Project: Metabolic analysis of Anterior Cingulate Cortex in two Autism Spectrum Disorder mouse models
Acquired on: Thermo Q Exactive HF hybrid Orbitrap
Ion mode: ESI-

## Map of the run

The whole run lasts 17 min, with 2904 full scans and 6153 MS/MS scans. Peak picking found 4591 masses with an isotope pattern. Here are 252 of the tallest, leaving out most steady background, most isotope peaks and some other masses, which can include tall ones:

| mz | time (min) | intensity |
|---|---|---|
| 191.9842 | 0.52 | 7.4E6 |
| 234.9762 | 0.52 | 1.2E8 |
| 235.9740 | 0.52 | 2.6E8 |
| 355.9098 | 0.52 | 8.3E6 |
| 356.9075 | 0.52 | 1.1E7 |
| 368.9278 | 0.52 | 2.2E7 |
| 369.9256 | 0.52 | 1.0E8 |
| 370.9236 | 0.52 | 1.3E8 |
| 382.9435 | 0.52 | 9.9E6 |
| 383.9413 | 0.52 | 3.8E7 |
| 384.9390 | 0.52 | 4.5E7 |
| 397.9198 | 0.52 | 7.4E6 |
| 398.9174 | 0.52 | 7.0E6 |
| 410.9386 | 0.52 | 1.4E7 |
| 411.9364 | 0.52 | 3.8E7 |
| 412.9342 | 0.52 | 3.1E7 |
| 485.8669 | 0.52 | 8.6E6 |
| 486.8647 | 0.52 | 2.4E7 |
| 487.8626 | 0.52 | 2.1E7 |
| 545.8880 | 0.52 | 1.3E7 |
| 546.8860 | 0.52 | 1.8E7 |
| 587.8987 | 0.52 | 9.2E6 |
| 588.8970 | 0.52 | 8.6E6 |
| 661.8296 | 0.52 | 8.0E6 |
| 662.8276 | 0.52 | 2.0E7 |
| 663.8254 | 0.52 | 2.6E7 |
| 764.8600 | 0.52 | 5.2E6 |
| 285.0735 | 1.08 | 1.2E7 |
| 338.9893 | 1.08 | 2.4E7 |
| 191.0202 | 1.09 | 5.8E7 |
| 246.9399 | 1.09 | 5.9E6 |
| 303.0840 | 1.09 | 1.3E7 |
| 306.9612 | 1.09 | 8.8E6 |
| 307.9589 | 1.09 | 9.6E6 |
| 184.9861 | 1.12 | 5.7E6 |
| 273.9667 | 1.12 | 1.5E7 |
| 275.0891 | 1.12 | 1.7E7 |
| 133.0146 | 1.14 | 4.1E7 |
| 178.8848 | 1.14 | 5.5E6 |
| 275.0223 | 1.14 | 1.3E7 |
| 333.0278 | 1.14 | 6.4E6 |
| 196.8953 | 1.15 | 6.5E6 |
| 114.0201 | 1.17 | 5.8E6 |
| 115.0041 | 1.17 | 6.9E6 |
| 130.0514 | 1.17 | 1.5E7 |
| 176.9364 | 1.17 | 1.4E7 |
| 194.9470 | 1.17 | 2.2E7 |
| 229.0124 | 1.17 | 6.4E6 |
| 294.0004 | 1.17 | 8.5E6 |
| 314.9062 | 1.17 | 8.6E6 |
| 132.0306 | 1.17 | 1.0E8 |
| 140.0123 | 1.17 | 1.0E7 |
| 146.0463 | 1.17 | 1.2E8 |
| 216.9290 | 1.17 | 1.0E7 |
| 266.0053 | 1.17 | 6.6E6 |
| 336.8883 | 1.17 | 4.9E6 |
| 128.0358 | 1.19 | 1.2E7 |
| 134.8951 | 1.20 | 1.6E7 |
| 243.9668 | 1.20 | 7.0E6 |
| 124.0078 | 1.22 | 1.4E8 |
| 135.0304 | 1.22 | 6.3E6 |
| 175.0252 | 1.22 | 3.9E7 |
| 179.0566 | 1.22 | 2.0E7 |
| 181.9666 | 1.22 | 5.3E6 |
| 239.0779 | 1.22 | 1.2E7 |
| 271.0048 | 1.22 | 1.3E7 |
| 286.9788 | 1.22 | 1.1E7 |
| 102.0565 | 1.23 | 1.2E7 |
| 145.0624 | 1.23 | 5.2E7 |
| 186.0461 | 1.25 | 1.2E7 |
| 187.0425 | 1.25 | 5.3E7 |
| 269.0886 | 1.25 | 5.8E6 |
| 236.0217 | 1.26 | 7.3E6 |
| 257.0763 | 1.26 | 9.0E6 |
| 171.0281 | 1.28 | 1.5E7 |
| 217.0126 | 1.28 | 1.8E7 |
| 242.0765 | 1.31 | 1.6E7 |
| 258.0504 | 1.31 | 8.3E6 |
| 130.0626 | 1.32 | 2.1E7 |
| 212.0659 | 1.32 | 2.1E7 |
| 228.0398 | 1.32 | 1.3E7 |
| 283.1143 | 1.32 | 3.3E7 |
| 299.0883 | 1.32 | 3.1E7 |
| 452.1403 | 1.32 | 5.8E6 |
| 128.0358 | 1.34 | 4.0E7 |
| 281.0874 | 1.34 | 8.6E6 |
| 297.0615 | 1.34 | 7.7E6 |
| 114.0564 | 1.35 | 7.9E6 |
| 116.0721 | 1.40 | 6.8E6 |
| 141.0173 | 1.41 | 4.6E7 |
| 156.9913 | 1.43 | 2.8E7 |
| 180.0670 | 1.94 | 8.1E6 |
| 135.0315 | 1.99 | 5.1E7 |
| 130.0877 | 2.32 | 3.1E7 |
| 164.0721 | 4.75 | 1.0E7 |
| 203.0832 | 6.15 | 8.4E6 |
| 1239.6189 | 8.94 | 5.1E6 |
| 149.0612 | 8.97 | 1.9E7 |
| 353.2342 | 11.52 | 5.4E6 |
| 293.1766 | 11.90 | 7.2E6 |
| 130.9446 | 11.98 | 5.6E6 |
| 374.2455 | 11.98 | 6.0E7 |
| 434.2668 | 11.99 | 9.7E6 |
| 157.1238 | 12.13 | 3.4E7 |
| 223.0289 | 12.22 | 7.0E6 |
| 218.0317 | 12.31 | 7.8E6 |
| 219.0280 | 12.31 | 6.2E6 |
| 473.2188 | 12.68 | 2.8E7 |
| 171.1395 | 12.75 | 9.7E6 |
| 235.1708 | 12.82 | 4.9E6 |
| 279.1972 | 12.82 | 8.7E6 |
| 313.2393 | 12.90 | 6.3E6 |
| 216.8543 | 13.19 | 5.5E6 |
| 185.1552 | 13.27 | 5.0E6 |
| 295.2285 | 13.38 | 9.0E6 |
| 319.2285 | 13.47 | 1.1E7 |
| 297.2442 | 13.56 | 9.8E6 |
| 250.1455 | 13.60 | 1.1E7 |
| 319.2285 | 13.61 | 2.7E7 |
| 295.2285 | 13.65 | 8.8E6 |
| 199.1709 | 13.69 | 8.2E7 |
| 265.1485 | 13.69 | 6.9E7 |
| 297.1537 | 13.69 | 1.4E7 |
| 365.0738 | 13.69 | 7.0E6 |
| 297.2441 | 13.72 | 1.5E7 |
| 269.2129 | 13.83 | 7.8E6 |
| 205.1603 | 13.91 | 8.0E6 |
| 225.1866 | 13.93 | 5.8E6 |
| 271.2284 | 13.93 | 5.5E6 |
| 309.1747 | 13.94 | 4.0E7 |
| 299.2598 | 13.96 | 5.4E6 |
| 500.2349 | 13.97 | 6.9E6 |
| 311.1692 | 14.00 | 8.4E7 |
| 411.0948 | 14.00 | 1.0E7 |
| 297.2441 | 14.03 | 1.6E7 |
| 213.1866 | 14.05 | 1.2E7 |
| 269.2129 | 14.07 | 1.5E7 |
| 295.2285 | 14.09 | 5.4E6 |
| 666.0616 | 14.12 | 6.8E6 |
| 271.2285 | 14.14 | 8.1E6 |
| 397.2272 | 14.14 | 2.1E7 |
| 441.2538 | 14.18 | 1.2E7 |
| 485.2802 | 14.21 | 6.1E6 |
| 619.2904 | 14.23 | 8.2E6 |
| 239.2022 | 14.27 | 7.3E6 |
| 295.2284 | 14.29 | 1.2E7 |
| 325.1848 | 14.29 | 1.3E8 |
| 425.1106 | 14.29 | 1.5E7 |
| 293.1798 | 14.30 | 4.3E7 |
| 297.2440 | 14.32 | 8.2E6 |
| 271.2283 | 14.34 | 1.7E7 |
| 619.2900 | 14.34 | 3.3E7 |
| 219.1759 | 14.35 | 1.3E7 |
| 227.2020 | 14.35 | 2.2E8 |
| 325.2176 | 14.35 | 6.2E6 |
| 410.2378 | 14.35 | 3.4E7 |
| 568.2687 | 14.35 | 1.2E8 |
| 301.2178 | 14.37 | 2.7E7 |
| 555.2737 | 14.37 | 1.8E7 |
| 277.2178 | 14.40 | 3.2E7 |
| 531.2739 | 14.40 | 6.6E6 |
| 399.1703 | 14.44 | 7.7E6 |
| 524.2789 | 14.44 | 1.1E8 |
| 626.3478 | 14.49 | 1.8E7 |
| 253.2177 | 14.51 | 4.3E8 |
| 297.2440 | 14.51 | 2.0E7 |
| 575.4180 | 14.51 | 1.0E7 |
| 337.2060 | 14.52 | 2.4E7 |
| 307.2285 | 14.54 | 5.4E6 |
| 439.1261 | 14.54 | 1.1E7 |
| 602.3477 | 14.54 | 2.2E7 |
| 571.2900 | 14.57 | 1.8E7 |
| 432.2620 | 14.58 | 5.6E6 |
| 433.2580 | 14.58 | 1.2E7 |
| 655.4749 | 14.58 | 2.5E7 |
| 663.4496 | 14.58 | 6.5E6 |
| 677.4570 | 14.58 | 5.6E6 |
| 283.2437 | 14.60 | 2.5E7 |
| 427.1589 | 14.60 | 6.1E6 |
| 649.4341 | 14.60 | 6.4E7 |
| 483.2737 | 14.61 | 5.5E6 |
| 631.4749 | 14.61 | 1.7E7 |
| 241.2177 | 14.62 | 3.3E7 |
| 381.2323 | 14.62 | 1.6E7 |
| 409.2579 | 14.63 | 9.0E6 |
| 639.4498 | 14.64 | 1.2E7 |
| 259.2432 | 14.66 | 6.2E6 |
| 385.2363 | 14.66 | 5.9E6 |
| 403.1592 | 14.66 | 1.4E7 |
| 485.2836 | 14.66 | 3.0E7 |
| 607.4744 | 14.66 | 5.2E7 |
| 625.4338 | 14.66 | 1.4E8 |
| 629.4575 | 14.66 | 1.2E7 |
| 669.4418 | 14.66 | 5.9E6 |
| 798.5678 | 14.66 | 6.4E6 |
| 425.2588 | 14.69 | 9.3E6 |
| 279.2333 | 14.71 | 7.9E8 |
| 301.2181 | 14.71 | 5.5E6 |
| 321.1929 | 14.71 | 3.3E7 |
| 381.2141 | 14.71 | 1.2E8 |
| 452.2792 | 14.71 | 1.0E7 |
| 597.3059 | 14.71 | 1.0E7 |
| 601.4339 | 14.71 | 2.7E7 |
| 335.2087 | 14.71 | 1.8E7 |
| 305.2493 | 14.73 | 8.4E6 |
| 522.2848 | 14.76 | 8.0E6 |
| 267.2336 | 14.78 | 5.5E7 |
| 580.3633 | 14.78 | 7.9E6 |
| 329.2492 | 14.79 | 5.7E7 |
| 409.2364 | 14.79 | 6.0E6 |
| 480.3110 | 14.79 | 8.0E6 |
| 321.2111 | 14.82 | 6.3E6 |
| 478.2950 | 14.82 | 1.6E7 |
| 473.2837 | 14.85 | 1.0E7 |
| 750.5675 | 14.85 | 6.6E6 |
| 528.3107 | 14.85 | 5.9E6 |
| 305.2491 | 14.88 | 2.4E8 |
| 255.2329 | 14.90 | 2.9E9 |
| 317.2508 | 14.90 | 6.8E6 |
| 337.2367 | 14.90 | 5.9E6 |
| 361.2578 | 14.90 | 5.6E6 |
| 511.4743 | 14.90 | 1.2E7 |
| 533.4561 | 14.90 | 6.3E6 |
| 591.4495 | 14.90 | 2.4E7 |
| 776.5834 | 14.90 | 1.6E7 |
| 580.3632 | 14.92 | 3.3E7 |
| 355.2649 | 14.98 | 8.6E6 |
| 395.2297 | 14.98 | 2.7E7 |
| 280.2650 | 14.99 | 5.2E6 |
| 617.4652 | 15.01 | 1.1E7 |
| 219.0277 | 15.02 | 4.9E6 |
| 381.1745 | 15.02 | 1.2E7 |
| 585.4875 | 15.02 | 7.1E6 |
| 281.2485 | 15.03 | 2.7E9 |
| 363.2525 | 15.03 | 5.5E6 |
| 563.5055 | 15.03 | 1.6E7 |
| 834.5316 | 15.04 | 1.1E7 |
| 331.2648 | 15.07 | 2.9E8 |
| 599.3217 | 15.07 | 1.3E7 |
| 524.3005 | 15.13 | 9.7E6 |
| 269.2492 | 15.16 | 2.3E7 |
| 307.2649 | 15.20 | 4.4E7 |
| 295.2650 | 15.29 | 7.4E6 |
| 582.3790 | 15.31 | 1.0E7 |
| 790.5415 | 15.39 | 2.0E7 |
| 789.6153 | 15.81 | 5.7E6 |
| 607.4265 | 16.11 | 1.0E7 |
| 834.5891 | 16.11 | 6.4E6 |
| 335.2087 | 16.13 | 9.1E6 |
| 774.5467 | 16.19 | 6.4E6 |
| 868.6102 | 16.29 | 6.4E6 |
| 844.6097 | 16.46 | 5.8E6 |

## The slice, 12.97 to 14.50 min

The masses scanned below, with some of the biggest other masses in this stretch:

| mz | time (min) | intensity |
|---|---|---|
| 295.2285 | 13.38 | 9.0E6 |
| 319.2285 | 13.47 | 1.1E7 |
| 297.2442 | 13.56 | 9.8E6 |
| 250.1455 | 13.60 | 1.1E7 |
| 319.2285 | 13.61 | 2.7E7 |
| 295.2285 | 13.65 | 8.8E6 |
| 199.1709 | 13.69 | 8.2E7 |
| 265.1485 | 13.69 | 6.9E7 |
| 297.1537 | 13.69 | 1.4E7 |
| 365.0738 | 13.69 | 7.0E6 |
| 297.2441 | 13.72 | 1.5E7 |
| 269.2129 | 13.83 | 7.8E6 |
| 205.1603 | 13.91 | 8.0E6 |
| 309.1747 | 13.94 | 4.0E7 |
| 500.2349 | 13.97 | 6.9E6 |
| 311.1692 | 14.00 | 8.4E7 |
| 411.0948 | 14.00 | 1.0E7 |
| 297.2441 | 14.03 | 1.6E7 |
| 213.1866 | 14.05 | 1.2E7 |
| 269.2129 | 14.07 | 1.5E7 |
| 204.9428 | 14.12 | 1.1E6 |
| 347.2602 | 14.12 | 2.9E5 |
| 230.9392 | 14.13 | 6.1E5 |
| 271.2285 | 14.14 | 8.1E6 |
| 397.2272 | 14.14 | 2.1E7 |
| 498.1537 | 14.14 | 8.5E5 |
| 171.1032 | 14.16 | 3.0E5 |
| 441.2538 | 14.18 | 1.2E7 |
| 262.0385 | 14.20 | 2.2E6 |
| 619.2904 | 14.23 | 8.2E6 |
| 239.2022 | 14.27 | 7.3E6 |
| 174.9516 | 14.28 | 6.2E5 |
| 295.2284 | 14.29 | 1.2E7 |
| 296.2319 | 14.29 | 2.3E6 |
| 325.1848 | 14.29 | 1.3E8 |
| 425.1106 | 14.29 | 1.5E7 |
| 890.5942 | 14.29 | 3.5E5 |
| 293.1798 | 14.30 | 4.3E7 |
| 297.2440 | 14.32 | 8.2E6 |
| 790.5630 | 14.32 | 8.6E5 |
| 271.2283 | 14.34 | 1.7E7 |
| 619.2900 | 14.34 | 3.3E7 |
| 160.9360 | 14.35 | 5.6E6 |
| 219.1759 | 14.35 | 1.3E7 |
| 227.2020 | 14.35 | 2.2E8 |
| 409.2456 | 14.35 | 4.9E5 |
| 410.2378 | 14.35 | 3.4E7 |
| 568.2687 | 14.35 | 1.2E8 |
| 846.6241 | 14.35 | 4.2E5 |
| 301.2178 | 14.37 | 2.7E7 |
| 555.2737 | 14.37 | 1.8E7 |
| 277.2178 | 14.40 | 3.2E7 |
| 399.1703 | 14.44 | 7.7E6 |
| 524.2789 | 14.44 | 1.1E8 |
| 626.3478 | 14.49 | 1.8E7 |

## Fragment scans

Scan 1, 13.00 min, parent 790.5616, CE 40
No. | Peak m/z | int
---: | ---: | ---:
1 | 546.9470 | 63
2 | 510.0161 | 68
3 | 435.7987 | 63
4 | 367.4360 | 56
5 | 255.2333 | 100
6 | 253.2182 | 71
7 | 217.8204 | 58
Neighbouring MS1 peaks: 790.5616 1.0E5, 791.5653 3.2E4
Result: Best ion formula, uncertain: C42H81NO10P-. Much of the strong signal is not assigned to this ion.

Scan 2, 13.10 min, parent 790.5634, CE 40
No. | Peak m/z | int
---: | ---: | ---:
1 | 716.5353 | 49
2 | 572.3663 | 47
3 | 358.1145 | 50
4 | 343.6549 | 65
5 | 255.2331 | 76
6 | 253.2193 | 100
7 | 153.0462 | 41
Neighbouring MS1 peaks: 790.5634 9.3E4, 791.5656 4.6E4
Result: Best ion formula, uncertain: C42H81NO10P-.

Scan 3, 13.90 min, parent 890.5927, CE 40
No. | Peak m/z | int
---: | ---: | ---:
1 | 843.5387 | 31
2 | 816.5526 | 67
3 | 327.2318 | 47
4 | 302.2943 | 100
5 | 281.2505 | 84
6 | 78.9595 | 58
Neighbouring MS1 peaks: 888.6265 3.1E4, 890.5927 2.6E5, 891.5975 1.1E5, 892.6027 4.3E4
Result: Ion formula C50H85NO10P-; adduct and structure open. This scan alone may not settle the call.

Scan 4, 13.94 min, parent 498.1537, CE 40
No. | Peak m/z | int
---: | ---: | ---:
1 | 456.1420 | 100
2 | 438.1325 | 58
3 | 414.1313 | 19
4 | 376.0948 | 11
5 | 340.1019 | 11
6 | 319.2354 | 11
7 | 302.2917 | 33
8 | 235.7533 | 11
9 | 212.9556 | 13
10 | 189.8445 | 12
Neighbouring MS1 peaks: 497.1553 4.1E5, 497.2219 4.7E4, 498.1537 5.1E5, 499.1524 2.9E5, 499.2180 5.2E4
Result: Precursor loses C2H2O to 456.1420, C2H4O2 to 438.1325. Formula: undetermined. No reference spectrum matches.

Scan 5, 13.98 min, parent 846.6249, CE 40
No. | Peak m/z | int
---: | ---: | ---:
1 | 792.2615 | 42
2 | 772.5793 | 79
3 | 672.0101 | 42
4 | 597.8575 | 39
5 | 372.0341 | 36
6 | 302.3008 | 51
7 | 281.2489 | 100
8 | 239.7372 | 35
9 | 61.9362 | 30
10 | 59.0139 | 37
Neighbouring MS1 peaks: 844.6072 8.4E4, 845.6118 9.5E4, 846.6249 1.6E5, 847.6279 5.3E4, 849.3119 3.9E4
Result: Probably PC 36:1, C44H86NO8P, as [M+CH3COO]-.

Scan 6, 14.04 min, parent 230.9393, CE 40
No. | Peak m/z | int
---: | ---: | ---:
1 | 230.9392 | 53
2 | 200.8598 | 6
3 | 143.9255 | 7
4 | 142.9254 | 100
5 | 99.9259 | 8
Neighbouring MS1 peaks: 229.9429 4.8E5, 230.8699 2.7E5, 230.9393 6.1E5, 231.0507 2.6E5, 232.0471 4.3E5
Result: Reads as inorganic or metal-containing ion. Confidence 0.80.

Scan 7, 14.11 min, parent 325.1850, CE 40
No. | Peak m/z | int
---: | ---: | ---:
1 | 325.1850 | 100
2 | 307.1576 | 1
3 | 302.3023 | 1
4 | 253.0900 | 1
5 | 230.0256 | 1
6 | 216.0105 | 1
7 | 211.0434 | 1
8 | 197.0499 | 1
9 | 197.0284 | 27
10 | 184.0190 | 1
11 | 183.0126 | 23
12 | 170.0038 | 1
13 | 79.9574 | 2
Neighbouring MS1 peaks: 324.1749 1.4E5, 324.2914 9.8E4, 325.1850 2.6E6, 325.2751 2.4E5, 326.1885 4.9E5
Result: [M-H]- of C18H30O3S; a weak lead is 4-dodecan-6-ylbenzenesulfonic acid, CCCCCCC(CCCCC)c1ccc(S(=O)(=O)O)cc1 or something close to it. Confidence 0.52.
Peaks:
325.1850 = C18H29O3S- precursor
211.0434 = C10H11O3S-
197.0284 = C9H9O3S-
183.0126 = C8H7O3S-

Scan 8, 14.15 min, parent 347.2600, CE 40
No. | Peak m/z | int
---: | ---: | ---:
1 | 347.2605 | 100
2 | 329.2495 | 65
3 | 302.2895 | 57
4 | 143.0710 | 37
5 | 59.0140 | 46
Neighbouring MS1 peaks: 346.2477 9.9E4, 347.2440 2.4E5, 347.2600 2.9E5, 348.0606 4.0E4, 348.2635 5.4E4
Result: Probably FA 22:4;O, C22H36O3, as [M-H]-. Confidence 0.81.
Peaks:
347.2605 = C22H35O3- precursor
329.2495 = C22H33O2- (H2O lost)
143.0710 = C7H11O3-
59.0140 = C2H3O2-

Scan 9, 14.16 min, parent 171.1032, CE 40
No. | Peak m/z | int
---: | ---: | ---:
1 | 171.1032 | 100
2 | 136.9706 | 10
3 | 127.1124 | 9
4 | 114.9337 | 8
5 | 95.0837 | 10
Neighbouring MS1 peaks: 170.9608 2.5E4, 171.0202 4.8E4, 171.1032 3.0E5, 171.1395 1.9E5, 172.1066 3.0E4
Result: Ion formula C9H15O3-; adduct and structure open.

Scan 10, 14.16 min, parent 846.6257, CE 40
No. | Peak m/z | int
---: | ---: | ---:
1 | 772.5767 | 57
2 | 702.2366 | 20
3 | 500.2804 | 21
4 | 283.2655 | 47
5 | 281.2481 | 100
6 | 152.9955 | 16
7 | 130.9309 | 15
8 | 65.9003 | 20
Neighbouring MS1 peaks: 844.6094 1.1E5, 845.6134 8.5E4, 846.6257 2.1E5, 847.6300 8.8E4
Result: Ion formula C46H89NO10P-; adduct and structure open. This scan alone may not settle the call.

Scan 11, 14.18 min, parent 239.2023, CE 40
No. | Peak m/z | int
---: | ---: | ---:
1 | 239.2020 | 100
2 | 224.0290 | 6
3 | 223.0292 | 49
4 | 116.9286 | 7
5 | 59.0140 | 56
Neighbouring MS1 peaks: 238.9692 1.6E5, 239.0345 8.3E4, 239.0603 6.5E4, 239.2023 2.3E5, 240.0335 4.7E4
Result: Ion formula C15H27O2-; adduct and structure open. The spectrum may be mixed.

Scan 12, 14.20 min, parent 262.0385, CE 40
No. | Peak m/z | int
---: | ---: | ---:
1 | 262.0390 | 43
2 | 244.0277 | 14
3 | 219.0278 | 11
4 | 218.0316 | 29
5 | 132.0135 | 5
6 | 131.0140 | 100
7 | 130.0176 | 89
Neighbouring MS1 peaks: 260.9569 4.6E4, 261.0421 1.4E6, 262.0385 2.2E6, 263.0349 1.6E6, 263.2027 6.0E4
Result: Reads as metal adduct ion. Confidence 0.60.

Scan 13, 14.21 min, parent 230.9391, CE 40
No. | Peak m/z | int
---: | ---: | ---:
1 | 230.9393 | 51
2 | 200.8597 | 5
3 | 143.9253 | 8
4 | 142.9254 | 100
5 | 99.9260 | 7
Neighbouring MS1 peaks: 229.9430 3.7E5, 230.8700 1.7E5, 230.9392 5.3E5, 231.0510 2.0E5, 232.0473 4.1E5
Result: Reads as inorganic or metal-containing ion. Confidence 0.80.

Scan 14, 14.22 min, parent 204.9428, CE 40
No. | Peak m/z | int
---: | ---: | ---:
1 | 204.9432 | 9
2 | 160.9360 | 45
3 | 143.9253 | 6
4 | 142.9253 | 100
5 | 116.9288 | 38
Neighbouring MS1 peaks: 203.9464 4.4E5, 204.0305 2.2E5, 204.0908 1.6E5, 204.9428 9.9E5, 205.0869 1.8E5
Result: Reads as inorganic or metal-containing ion. Confidence 0.80.

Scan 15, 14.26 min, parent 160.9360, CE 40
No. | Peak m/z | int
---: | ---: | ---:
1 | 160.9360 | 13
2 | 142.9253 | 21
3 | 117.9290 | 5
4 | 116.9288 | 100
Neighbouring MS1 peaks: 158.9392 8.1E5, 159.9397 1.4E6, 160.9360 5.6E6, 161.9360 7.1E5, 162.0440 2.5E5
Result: Reads as inorganic or metal-containing ion. Confidence 0.80.

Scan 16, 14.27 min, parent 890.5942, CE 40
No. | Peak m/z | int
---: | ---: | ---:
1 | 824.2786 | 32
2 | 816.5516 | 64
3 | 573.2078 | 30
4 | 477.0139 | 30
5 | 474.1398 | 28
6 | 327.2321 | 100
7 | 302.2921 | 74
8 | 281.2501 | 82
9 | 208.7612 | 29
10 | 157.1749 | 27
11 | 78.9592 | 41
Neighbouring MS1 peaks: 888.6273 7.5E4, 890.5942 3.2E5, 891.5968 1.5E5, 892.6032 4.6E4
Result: Ion formula C50H85NO10P-; adduct and structure open.

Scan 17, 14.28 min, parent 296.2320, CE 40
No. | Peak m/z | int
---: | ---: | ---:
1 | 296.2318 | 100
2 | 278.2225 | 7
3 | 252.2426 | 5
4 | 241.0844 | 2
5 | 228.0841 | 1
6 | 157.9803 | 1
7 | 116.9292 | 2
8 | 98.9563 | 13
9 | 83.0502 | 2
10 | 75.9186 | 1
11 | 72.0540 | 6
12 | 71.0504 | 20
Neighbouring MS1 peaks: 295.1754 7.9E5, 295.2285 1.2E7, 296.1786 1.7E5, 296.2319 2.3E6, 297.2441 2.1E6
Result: Ion formula C18H31O3-; adduct and structure open. The selected precursor is its M+1 isotope peak.

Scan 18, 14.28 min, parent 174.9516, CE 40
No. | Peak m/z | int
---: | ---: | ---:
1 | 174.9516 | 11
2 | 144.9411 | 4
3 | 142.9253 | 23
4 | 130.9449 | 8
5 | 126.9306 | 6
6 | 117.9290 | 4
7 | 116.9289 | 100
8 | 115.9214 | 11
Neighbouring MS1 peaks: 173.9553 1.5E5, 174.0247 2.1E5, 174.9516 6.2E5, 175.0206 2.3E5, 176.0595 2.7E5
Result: Reads as inorganic or metal-containing ion. Confidence 0.80.

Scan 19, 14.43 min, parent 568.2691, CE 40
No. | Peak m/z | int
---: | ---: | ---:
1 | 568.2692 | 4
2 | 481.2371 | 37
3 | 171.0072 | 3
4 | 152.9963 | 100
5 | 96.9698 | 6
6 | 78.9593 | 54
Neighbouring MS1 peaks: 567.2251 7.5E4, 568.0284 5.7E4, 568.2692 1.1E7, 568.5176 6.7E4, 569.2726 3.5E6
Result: Probably LPS 22:6, C28H44NO9P, as [M-H]-. Confidence 0.87.
Peaks:
568.2692 = C28H43NO9P- precursor
481.2371 = C25H38O7P- (C3H5NO2 lost)
152.9963 = C3H6O5P-
96.9698 = H2O4P-
78.9593 = O3P-

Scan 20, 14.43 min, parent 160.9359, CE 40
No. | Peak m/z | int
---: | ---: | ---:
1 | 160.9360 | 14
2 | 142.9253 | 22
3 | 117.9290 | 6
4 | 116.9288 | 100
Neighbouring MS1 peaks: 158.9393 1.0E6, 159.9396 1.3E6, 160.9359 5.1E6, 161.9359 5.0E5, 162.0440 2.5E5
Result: Reads as inorganic or metal-containing ion. Confidence 0.80.

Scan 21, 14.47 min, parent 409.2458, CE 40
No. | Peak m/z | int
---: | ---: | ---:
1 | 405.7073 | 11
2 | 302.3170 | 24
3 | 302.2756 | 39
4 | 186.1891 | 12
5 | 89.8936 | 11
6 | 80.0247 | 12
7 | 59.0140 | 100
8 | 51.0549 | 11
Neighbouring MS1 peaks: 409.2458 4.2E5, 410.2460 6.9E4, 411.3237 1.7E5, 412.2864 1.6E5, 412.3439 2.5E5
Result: Best ion formula, uncertain: C19H37O9-. This scan alone may not settle the call. Much of the strong signal is not assigned to this ion.

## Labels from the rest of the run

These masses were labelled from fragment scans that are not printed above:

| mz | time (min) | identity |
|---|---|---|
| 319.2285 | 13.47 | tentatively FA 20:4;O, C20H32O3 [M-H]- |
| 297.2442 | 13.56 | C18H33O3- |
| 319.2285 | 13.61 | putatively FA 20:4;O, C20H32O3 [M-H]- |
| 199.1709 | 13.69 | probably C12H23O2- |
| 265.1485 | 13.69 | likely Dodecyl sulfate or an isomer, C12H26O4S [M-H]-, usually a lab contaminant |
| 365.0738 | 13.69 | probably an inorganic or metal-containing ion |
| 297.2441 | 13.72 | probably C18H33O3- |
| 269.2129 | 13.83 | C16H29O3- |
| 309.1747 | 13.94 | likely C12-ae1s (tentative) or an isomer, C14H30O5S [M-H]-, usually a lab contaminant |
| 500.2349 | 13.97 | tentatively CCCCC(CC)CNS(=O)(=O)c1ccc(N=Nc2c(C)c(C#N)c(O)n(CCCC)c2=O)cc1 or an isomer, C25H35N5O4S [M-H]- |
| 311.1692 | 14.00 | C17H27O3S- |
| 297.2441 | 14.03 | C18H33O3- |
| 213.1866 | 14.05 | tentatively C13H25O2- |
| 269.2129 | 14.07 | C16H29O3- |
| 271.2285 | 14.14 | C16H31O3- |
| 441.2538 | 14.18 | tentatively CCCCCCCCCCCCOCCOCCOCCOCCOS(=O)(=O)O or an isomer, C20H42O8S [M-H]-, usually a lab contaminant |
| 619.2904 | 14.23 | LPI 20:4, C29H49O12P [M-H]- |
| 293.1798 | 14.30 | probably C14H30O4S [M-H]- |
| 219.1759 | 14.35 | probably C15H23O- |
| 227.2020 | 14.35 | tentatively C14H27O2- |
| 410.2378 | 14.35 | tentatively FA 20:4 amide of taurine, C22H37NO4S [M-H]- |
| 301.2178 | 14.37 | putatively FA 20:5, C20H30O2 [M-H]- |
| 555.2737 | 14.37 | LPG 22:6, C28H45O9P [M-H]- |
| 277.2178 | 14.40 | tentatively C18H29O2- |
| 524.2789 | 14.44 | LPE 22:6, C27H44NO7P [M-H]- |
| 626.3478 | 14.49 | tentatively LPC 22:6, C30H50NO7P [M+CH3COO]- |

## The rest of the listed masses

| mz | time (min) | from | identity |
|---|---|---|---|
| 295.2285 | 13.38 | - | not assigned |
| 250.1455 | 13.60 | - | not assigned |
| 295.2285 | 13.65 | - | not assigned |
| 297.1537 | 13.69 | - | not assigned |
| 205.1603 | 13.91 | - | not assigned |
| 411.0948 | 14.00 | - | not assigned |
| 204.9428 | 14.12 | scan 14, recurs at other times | probably an inorganic or metal-containing ion (perhaps background, or a peak's tail) |
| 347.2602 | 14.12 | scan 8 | likely FA 22:4;O, C22H36O3 [M-H]- |
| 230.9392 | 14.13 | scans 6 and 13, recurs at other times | probably an inorganic or metal-containing ion (perhaps background, or a peak's tail) |
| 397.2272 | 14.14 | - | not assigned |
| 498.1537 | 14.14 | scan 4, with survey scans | probably an isotope peak of 497.1541 |
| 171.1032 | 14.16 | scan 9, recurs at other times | probably C9H15O3- (perhaps background, or a peak's tail) |
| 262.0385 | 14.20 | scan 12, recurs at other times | probably a metal adduct ion (perhaps background, or a peak's tail) |
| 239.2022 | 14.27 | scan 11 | probably C15H27O2- (the spectrum may be mixed) |
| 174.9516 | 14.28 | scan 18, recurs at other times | probably an inorganic or metal-containing ion (perhaps background, or a peak's tail) |
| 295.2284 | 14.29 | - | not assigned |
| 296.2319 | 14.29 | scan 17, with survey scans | probably an isotope peak of 295.2284 |
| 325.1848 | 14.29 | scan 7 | tentatively 4-dodecan-6-ylbenzenesulfonic acid or an isomer, C18H30O3S [M-H]-, usually a lab contaminant |
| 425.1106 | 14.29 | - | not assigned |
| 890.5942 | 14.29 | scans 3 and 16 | probably C50H85NO10P- |
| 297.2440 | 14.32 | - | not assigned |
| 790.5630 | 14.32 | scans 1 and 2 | tentatively C42H81NO10P- (the spectrum may be mixed) |
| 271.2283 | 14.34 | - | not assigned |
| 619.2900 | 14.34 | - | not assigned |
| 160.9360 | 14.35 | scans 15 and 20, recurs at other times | probably an inorganic or metal-containing ion (perhaps background, or a peak's tail) |
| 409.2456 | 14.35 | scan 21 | tentatively C19H37O9- (the spectrum may be mixed) |
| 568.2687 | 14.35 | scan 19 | likely LPS 22:6, C28H44NO9P [M-H]- |
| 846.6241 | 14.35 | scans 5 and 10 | likely PC 36:1, C44H86NO8P [M+CH3COO]- |
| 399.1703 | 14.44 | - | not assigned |